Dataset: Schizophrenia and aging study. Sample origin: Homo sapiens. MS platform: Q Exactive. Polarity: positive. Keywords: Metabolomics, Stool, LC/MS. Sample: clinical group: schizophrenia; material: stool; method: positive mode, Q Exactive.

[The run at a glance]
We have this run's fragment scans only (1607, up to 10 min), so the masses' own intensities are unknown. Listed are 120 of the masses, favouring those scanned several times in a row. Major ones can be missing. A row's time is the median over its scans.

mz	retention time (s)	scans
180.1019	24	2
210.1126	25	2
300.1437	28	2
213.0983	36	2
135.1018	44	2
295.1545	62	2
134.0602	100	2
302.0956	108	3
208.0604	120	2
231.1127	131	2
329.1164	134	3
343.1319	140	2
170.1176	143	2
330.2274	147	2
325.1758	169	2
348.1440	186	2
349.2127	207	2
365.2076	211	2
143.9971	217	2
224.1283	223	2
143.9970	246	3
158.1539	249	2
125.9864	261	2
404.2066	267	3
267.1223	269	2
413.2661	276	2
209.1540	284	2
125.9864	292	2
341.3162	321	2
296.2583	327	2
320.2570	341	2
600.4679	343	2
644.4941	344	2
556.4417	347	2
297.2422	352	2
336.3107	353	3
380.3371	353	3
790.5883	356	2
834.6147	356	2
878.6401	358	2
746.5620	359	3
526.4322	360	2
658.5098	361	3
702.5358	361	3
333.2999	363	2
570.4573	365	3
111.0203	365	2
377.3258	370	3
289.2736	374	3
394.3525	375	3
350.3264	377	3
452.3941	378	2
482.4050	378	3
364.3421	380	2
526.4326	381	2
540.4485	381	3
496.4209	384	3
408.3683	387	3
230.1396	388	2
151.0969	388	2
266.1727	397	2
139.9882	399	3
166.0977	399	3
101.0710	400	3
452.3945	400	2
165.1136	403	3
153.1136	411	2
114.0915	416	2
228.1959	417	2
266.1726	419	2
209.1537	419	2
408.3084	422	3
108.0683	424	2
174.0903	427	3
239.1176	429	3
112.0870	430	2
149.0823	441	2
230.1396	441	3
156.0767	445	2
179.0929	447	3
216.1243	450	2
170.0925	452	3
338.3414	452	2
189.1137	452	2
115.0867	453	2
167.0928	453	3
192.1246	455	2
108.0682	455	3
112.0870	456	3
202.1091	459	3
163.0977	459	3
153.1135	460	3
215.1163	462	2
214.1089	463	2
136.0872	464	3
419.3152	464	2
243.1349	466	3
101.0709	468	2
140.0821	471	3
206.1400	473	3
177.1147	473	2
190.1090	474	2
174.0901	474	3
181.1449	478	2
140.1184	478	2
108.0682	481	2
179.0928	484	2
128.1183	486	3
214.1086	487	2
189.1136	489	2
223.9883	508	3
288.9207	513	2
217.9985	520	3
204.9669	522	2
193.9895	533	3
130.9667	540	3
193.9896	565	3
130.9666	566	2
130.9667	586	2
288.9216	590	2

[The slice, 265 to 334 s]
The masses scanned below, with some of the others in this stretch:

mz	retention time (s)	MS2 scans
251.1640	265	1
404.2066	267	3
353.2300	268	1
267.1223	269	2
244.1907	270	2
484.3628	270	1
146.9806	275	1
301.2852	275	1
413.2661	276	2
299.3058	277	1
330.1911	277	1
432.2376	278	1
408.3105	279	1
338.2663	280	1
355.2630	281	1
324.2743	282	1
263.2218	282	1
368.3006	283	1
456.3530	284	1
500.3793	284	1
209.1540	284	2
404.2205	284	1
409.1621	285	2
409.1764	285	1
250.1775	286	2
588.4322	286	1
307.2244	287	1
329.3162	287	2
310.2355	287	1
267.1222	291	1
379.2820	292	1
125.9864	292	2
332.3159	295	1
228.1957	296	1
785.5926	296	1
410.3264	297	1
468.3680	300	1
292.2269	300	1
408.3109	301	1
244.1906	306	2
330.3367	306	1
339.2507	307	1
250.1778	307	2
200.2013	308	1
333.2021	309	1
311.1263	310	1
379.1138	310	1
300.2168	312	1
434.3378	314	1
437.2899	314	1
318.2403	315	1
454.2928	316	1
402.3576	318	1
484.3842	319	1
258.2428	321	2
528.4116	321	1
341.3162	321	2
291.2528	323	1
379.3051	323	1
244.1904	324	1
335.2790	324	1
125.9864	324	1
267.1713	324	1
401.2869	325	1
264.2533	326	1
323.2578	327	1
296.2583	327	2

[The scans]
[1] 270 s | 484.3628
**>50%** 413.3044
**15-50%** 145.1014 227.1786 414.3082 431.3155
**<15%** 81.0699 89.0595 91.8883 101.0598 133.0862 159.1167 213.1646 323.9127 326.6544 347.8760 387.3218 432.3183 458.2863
Likely formula C27H46O6 ([M+NH4]+, ion C27H50NO6+).
Ranked candidates for C27H46O6 [M+NH4]+: CC(CCC(O)C(C)C(=O)O)C1CCC2C3C(O)CC4CC(O)CCC4(C)C3CC(O)C12C: 0.14 | COCCOC(=O)CCC(C)C1CCC2C3C(O)CC4CC(O)CCC4(C)C3CC(O)C12C: 0.12 | CC(CCCC(CO)C(=O)O)C1CCC2C3C(O)CC4CC(O)CCC4(C)C3CC(O)C12C: 0.11 | CC(CC(O)CC(C)C1CCC2C3C(O)CC4CC(O)CCC4(C)C3CC(O)C12C)C(=O)O: 0.10 | CC(CCCC(C)C1CCC2C3C(O)C(O)C4CC(O)CCC4(C)C3CC(O)C12C)C(=O)O: 0.05 | not listed: 0.48
Peak formulas, by exact mass: 81.0699 C6H9+ | 101.0598 C5H9O2+ | 145.1014 C11H13+ | 159.1167 C12H15+ | 213.1646 C16H21+ | 413.3044 C27H41O3+ | 431.3155 C27H43O4+ loss of 2 H2O + NH3

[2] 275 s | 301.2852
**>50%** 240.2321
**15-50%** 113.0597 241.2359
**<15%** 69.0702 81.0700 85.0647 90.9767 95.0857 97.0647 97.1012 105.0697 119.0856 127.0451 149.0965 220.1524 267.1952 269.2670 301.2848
Likely lauramidopropyl dimethylamine oxide, CCCCCCCCCCCC(=O)NCCC[N+](C)(C)[O-] or a close isomer (C17H36N2O2, [M+H]+). Likely class: Fatty Acyls.
Peak formulas, by exact mass: 81.0700 C6H9+ | 95.0857 C7H11+ | 97.0647 C6H9O+ | 97.1012 C7H13+ | 113.0597 C6H9O2+ | 149.0965 C10H13O+ | 240.2321 C15H30NO+ loss of C2H7NO | 301.2848 precursor

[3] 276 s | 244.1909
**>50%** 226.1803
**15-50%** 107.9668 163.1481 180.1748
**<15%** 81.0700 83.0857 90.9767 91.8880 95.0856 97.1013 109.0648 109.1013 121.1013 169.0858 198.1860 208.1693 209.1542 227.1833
Likely formula C13H25NO3 ([M+H]+, ion C13H26NO3+).
Ranked candidates for C13H25NO3 [M+H]+: 13-amino-13-oxotridecanoic acid, NC(=O)CCCCCCCCCCCC(=O)O (in silico): 0.13 | N-Undecanoylglycine, CCCCCCCCCCC(=O)NCC(=O)O: 0.05 | not listed: 0.82
Peak formulas, by exact mass: 81.0700 C6H9+ loss of C7H17NO3 | 83.0857 C6H11+ loss of C7H15NO3 | 95.0856 C7H11+ loss of C6H15NO3 | 97.1013 C7H13+ loss of C6H13NO3 | 109.0648 C7H9O+ | 109.1013 C8H13+ loss of C5H13NO3 | 121.1013 C9H13+ | 163.1481 C12H19+ | 180.1748 C12H22N+ loss of CH2O2 + H2O | 198.1860 C12H24NO+ loss of CH2O2 | 208.1693 C13H22NO+ loss of 2 H2O | 209.1542 C13H21O2+ loss of H2O + NH3 | 226.1803 C13H24NO2+ loss of H2O

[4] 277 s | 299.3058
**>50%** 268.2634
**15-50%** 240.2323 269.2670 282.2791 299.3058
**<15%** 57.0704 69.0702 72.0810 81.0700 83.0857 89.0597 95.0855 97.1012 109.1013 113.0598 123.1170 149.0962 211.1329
Likely formula C18H38N2O ([M+H]+, ion C18H39N2O+).
Peak formulas, by exact mass: 57.0704 C4H9+ | 72.0810 C4H10N+ | 95.0855 C7H11+ | 97.1012 C7H13+ | 240.2323 C15H30NO+ loss of C3H9N | 268.2634 C17H34NO+ loss of CH5N | 282.2791 C18H36NO+ loss of NH3 | 299.3058 precursor

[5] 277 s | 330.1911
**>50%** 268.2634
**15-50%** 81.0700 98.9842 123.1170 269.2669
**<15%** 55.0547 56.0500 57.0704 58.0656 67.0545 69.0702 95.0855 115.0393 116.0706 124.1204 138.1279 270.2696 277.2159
Composition C16H28NO6+; not identified further. A better scan would help confirm this. Much of the strong signal is not assigned to this ion.

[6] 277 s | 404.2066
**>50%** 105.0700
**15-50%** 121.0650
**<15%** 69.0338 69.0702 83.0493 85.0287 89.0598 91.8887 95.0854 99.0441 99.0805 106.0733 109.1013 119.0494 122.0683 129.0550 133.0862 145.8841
Likely formula C22H26O6 ([M+NH4]+, ion C22H30NO6+).
Ranked candidates for C22H26O6 [M+NH4]+: Cc1ccc(C2OC3COC(c4ccc(C)cc4)OC3C(C(O)CO)O2)cc1: 0.47 | Cc1ccc(C2OCC(C(O)C(O)C3COC(c4ccc(C)cc4)O3)O2)cc1: 0.09 | Cc1ccccc1C1OC2COC(c3ccccc3C)OC2C(C(O)CO)O1: 0.04 | Cc1ccc(C2OCC(C3OC(c4ccc(C)cc4)OC3C(O)CO)O2)cc1: 0.03 | not listed: 0.37
Peak formulas, by exact mass: 69.0338 C4H5O+ | 69.0702 C5H9+ | 85.0287 C4H5O2+ | 105.0700 C8H9+ | 109.1013 C8H13+ | 119.0494 C8H7O+ | 121.0650 C8H9O+ | 129.0550 C6H9O3+

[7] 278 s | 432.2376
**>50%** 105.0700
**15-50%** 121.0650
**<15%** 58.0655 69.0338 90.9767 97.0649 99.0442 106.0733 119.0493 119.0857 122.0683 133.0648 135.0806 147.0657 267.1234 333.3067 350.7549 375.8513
Tentative composition C24H34NO6+.
Peak formulas, by exact mass: 69.0338 C4H5O+ | 97.0649 C6H9O+ | 99.0442 C5H7O2+ | 105.0700 C8H9+ | 119.0493 C8H7O+ | 119.0857 C9H11+ | 121.0650 C8H9O+ | 133.0648 C9H9O+ | 135.0806 C9H11O+ | 147.0657 C6H11O4+ | 267.1234 C14H19O5+ loss of C10H15NO

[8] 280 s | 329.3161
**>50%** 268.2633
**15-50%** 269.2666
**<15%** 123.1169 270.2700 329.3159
Likely N,N-dimethyl-3-(tetradecanoylamino)propan-1-amine oxide, CCCCCCCCCCCCCC(=O)NCCC[N+](C)(C)[O-] or a close isomer (C19H40N2O2, [M+H]+).
Peak formulas, by exact mass: 268.2633 C17H34NO+ loss of C2H7NO | 329.3159 precursor

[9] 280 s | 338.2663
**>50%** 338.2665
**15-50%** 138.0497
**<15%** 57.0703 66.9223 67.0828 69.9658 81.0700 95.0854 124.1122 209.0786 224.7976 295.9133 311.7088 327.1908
Composition C18H37NNaO3+; not identified further. Another ion of the same compound would help confirm this.

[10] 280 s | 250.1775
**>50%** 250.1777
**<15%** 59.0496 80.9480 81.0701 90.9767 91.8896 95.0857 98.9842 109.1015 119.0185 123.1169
Composition C13H25NNaO2+; not identified further. Another ion of the same compound would help confirm this.
Peak formulas, by exact mass: 59.0496 C3H7O+ loss of C10H18NNaO | 81.0701 C6H9+ loss of C7H16NNaO2 | 95.0857 C7H11+ loss of C6H14NNaO2 | 109.1015 C8H13+ loss of C5H12NNaO2 | 123.1169 C9H15+ loss of C4H10NNaO2 | 250.1777 precursor

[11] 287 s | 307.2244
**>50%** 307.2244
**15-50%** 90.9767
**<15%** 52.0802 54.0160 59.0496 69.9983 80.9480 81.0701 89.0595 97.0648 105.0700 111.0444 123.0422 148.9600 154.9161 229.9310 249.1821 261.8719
Tentative composition C17H32NaO3+. May be an in-source fragment.

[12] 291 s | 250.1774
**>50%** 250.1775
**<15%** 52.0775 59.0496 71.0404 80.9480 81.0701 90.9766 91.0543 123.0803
Composition C13H25NNaO2+; not identified further. Another ion of the same compound would help confirm this.
Peak formulas, by exact mass: 59.0496 C3H7O+ loss of C10H18NNaO | 81.0701 C6H9+ loss of C7H16NNaO2 | 91.0543 C7H7+ | 123.0803 C8H11O+ | 250.1775 precursor

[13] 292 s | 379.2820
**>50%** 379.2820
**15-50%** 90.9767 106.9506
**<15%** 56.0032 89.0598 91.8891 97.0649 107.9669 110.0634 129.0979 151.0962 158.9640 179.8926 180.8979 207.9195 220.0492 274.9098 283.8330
Low-mass fragments fit 97.0649 C6H9O+, 89.0598 C4H9O2+. Commonly read as 89.0598 (polyethylene glycol unit), though other structures fit.

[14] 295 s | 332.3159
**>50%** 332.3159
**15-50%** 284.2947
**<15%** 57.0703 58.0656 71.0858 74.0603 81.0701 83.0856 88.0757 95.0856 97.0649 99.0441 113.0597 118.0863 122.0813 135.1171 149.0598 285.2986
Tentative composition C19H42NO3+.
Peak formulas, by exact mass: 57.0703 C4H9+ | 58.0656 C3H8N+ | 71.0858 C5H11+ | 74.0603 C3H8NO+ | 81.0701 C6H9+ | 83.0856 C6H11+ | 88.0757 C4H10NO+ | 95.0856 C7H11+ | 97.0649 C6H9O+ | 99.0441 C5H7O2+ | 113.0597 C6H9O2+ | 118.0863 C5H12NO2+ | 122.0813 C4H12NO3+ | 135.1171 C10H15+ | 284.2947 C18H38NO+ loss of CH4O2 | 332.3159 precursor

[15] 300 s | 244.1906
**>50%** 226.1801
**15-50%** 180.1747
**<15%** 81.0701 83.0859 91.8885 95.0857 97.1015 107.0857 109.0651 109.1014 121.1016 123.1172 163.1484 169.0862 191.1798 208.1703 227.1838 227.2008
Likely formula C13H25NO3 ([M+H]+, ion C13H26NO3+). Likely class: Fatty Acyls.
Ranked candidates for C13H25NO3 [M+H]+: 13-amino-13-oxotridecanoic acid, NC(=O)CCCCCCCCCCCC(=O)O (in silico): 0.21 | not listed: 0.79
Peak formulas, by exact mass: 81.0701 C6H9+ loss of C7H17NO3 | 83.0859 C6H11+ loss of C7H15NO3 | 95.0857 C7H11+ loss of C6H15NO3 | 97.1015 C7H13+ loss of C6H13NO3 | 107.0857 C8H11+ | 109.0651 C7H9O+ | 109.1014 C8H13+ loss of C5H13NO3 | 121.1016 C9H13+ | 123.1172 C9H15+ loss of C4H11NO3 | 163.1484 C12H19+ | 180.1747 C12H22N+ loss of CH2O2 + H2O | 208.1703 C13H22NO+ loss of 2 H2O | 226.1801 C13H24NO2+ loss of H2O

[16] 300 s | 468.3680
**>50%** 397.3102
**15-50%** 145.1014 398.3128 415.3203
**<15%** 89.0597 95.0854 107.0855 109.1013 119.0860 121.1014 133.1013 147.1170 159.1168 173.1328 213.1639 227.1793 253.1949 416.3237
[M+NH4]+ of C27H46O5, probably trihydroxycholestanoic acid, CC(CCCC(C)C1CCC2C3C(O)CC4CC(O)CCC4(C)C3CC(O)C12C)C(=O)O.
Ranked candidates for C27H46O5 [M+NH4]+: trihydroxycholestanoic acid, CC(CCCC(C)C1CCC2C3C(O)CC4CC(O)CCC4(C)C3CC(O)C12C)C(=O)O: 0.76 | CC(CCCC(C)C1CC(O)C2C3C(O)CC4CC(O)CCC4(C)C3CCC12C)C(=O)O: 0.03 | not listed: 0.21
Peak formulas, by exact mass: 95.0854 C7H11+ | 107.0855 C8H11+ | 109.1013 C8H13+ | 119.0860 C9H11+ | 121.1014 C9H13+ | 133.1013 C10H13+ | 145.1014 C11H13+ | 147.1170 C11H15+ | 159.1168 C12H15+ | 173.1328 C13H17+ | 213.1639 C16H21+ | 227.1793 C17H23+ | 253.1949 C19H25+ | 397.3102 C27H41O2+ | 415.3203 C27H43O3+ loss of 2 H2O + NH3

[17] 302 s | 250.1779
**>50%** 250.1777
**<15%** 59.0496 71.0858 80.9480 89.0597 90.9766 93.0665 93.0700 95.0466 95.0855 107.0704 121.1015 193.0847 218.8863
Composition C13H25NNaO2+; not identified further. Another ion of the same compound would help confirm this.
Peak formulas, by exact mass: 59.0496 C3H7O+ loss of C10H18NNaO | 71.0858 C5H11+ loss of C8H14NNaO2 | 93.0700 C7H9+ | 95.0466 C4H8NaO+ loss of C9H17NO | 95.0855 C7H11+ loss of C6H14NNaO2 | 121.1015 C9H13+ | 250.1777 precursor

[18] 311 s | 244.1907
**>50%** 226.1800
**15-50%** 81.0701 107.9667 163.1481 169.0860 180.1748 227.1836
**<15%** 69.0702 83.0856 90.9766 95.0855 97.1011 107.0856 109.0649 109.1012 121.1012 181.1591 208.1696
Likely formula C13H25NO3 ([M+H]+, ion C13H26NO3+). Likely class: Fatty Acyls.
Ranked candidates for C13H25NO3 [M+H]+: 13-amino-13-oxotridecanoic acid, NC(=O)CCCCCCCCCCCC(=O)O (in silico): 0.13 | N-Undecanoylglycine, CCCCCCCCCCC(=O)NCC(=O)O: 0.05 | not listed: 0.82
Peak formulas, by exact mass: 69.0702 C5H9+ loss of C8H17NO3 | 81.0701 C6H9+ loss of C7H17NO3 | 83.0856 C6H11+ loss of C7H15NO3 | 95.0855 C7H11+ loss of C6H15NO3 | 97.1011 C7H13+ loss of C6H13NO3 | 107.0856 C8H11+ | 109.0649 C7H9O+ | 109.1012 C8H13+ loss of C5H13NO3 | 121.1012 C9H13+ | 163.1481 C12H19+ | 180.1748 C12H22N+ loss of CH2O2 + H2O | 181.1591 C12H21O+ loss of CH5NO2 | 208.1696 C13H22NO+ loss of 2 H2O | 226.1800 C13H24NO2+ loss of H2O

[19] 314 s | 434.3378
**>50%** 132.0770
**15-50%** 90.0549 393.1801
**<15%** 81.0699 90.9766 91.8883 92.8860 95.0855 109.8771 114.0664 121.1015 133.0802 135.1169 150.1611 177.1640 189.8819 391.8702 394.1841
Tentative formulas, best first: C25H44N3O3+ 0.54. Top candidate: [M+H]+ of C25H43N3O3. If C25H44N3O3+: assigned product ions: 177.1640 C13H21+, 132.0770 C4H10N3O2+, 121.1015 C9H13+, 114.0664 C4H8N3O+, 90.0549 C3H8NO2+.

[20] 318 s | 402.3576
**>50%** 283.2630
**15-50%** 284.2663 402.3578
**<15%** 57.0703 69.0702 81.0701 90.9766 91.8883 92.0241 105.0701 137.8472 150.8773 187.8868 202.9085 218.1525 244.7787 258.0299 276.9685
[M]+ of C23H48NO4; a weak lead is 2-hexadecanoyloxyethyl-bis(2-hydroxyethyl)-methylazanium, CCCCCCCCCCCCCCCC(=O)OCC[N+](C)(CCO)CCO or something close to it.
Peak formulas, by exact mass: 283.2630 C18H35O2+ loss of C5H13NO2 | 402.3578 precursor

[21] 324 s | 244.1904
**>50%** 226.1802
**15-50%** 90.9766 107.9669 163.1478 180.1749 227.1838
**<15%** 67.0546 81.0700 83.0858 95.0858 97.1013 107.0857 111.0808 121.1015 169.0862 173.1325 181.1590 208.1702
Likely formula C13H25NO3 ([M+H]+, ion C13H26NO3+).
Ranked candidates for C13H25NO3 [M+H]+: 13-amino-13-oxotridecanoic acid, NC(=O)CCCCCCCCCCCC(=O)O (in silico): 0.13 | N-Undecanoylglycine, CCCCCCCCCCC(=O)NCC(=O)O: 0.05 | not listed: 0.82
Peak formulas, by exact mass: 67.0546 C5H7+ loss of C8H19NO3 | 81.0700 C6H9+ loss of C7H17NO3 | 83.0858 C6H11+ loss of C7H15NO3 | 95.0858 C7H11+ loss of C6H15NO3 | 97.1013 C7H13+ loss of C6H13NO3 | 107.0857 C8H11+ | 111.0808 C7H11O+ loss of C6H15NO2 | 121.1015 C9H13+ | 163.1478 C12H19+ | 173.1325 C13H17+ | 180.1749 C12H22N+ loss of CH2O2 + H2O | 181.1590 C12H21O+ loss of CH5NO2 | 208.1702 C13H22NO+ loss of 2 H2O | 226.1802 C13H24NO2+ loss of H2O

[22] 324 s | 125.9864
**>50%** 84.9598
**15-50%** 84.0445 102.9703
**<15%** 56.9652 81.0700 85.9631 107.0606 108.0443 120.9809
Reads as calcium adduct ion (CaC3H4NO2+).

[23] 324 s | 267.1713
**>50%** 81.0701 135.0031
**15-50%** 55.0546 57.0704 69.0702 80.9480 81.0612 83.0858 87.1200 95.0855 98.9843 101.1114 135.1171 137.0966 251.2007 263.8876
Low-mass fragments fit 137.0966 C9H13O+, 135.1171 C10H15+, 95.0855 C7H11+, 83.0858 C6H11+, 81.0701 C6H9+, 69.0702 C5H9+, 57.0704 C4H9+, 55.0546 C4H7+.

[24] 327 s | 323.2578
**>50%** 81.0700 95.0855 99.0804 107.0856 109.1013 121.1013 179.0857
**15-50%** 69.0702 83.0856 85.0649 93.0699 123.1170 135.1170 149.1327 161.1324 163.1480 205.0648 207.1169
Composition C20H35O3+; not identified further.
Peak formulas, by exact mass: 69.0702 C5H9+ | 81.0700 C6H9+ | 83.0856 C6H11+ | 85.0649 C5H9O+ | 93.0699 C7H9+ | 95.0855 C7H11+ | 99.0804 C6H11O+ | 107.0856 C8H11+ | 109.1013 C8H13+ | 121.1013 C9H13+ | 123.1170 C9H15+ | 135.1170 C10H15+ loss of C10H20O3 | 149.1327 C11H17+ loss of C9H18O3 | 161.1324 C12H17+ loss of C8H18O3 | 163.1480 C12H19+ loss of C8H16O3

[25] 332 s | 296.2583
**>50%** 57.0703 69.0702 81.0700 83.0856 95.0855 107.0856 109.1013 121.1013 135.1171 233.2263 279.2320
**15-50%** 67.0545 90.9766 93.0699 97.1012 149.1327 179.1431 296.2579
Composition C18H34NO2+; not identified further.
Peak formulas, by exact mass: 57.0703 C4H9+ | 67.0545 C5H7+ | 69.0702 C5H9+ | 81.0700 C6H9+ | 83.0856 C6H11+ | 93.0699 C7H9+ | 95.0855 C7H11+ | 97.1012 C7H13+ loss of C11H21NO2 | 107.0856 C8H11+ loss of C10H23NO2 | 109.1013 C8H13+ loss of C10H21NO2 | 121.1013 C9H13+ loss of C9H21NO2 | 135.1171 C10H15+ loss of C8H19NO2 | 149.1327 C11H17+ loss of C7H17NO2 | 179.1431 C12H19O+ loss of C6H15NO | 233.2263 C17H29+ loss of CH5NO2 | 279.2320 C18H31O2+ loss of NH3 | 296.2579 precursor

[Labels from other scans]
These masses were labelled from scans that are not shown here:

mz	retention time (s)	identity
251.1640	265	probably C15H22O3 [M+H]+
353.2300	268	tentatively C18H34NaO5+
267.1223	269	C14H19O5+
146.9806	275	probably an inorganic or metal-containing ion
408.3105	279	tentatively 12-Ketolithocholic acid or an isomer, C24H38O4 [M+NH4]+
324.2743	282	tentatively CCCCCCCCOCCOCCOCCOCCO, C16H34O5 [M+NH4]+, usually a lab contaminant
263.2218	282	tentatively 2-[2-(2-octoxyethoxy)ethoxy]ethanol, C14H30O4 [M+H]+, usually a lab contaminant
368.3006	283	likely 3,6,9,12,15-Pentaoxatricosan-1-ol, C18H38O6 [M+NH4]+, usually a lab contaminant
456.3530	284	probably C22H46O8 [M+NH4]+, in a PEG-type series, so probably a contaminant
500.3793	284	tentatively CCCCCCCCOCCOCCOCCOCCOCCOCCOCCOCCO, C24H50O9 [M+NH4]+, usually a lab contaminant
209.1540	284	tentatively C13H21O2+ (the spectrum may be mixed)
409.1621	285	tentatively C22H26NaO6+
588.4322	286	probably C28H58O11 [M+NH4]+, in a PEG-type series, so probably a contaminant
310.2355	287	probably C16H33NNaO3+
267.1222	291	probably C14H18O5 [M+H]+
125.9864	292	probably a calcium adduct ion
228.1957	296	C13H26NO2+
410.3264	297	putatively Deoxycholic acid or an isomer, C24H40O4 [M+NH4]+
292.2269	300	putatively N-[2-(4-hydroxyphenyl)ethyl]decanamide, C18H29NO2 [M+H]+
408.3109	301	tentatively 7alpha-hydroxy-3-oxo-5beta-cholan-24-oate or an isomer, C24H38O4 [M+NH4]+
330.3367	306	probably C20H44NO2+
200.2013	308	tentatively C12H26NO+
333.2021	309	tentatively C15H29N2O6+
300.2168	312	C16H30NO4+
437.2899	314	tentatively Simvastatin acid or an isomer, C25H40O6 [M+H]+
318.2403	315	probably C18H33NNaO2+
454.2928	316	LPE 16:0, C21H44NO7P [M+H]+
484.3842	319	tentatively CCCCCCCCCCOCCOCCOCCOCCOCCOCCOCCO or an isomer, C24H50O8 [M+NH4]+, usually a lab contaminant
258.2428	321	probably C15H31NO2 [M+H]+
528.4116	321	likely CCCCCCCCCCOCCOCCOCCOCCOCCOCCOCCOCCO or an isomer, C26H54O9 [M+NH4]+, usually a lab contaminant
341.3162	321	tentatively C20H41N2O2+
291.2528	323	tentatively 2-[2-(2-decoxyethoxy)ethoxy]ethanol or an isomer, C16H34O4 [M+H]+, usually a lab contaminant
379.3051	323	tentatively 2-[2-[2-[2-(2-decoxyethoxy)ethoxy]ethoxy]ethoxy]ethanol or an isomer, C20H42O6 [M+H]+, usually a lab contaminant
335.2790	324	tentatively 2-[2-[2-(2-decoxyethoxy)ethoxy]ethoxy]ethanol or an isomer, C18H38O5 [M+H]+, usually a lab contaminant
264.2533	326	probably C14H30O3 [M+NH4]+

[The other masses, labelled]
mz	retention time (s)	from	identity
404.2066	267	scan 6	probably C22H26O6 [M+NH4]+
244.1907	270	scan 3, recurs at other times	probably C13H25NO3 [M+H]+ (perhaps background, or a peak's tail)
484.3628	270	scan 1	probably C27H46O6 [M+NH4]+
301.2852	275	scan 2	likely lauramidopropyl dimethylamine oxide or an isomer, C17H36N2O2 [M+H]+, usually a lab contaminant
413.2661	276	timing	probably [M+Na]+ of the molecule that gives 408.3105 (tentatively 12-Ketolithocholic acid or an isomer)
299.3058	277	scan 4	probably C18H38N2O [M+H]+
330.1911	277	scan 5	probably C16H28NO6+ (the spectrum may be mixed)
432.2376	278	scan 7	tentatively C24H34NO6+
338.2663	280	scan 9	probably C18H37NNaO3+
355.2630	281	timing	probably [M+H-2H2O]+ of the molecule that gives 408.3105 (tentatively 12-Ketolithocholic acid or an isomer)
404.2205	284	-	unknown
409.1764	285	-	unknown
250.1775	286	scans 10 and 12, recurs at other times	probably C13H25NNaO2+ (perhaps background, or a peak's tail)
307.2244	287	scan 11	tentatively C17H32NaO3+
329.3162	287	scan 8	likely N,N-dimethyl-3-(tetradecanoylamino)propan-1-amine oxide or an isomer, C19H40N2O2 [M+H]+, usually a lab contaminant
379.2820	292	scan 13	unknown
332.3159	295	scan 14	tentatively C19H42NO3+
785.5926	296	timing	probably [2M+H]+ of the molecule that gives 410.3264 (putatively Deoxycholic acid or an isomer)
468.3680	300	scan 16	likely trihydroxycholestanoic acid, C27H46O5 [M+NH4]+
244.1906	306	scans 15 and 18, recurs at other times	probably C13H25NO3 [M+H]+ (perhaps background, or a peak's tail)
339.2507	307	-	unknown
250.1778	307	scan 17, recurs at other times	probably C13H25NNaO2+ (perhaps background, or a peak's tail)
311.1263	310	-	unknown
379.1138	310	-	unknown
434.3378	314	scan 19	unknown
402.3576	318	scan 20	tentatively 2-hexadecanoyloxyethyl-bis(2-hydroxyethyl)-methylazanium or an isomer, C23H48NO4 [M]+, usually a lab contaminant
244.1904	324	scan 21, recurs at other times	probably C13H25NO3 [M+H]+ (perhaps background, or a peak's tail)
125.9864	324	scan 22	probably a calcium adduct ion
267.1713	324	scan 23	unknown
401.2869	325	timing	probably [M+Na]+ of the molecule that gives 379.3051 (C20H42O6), usually a lab contaminant
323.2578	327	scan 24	C20H35O3+
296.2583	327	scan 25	C18H34NO2+

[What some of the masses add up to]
- At 279 s, 3 masses probably come from one molecule, tentatively 12-Ketolithocholic acid or an isomer (C24H38O4): 408.3105 [M+NH4]+, 413.2661 [M+Na]+ and 355.2630 [M+H-2H2O]+.
- At 297 s, 2 masses probably come from one molecule, putatively Deoxycholic acid or an isomer (C24H40O4): 410.3264 [M+NH4]+ and 785.5926 [2M+H]+.
- At 323 s, 2 masses probably come from one molecule, tentatively 2-[2-[2-[2-(2-decoxyethoxy)ethoxy]ethoxy]ethoxy]ethanol or an isomer (C20H42O6), usually a lab contaminant: 379.3051 [M+H]+ and 401.2869 [M+Na]+.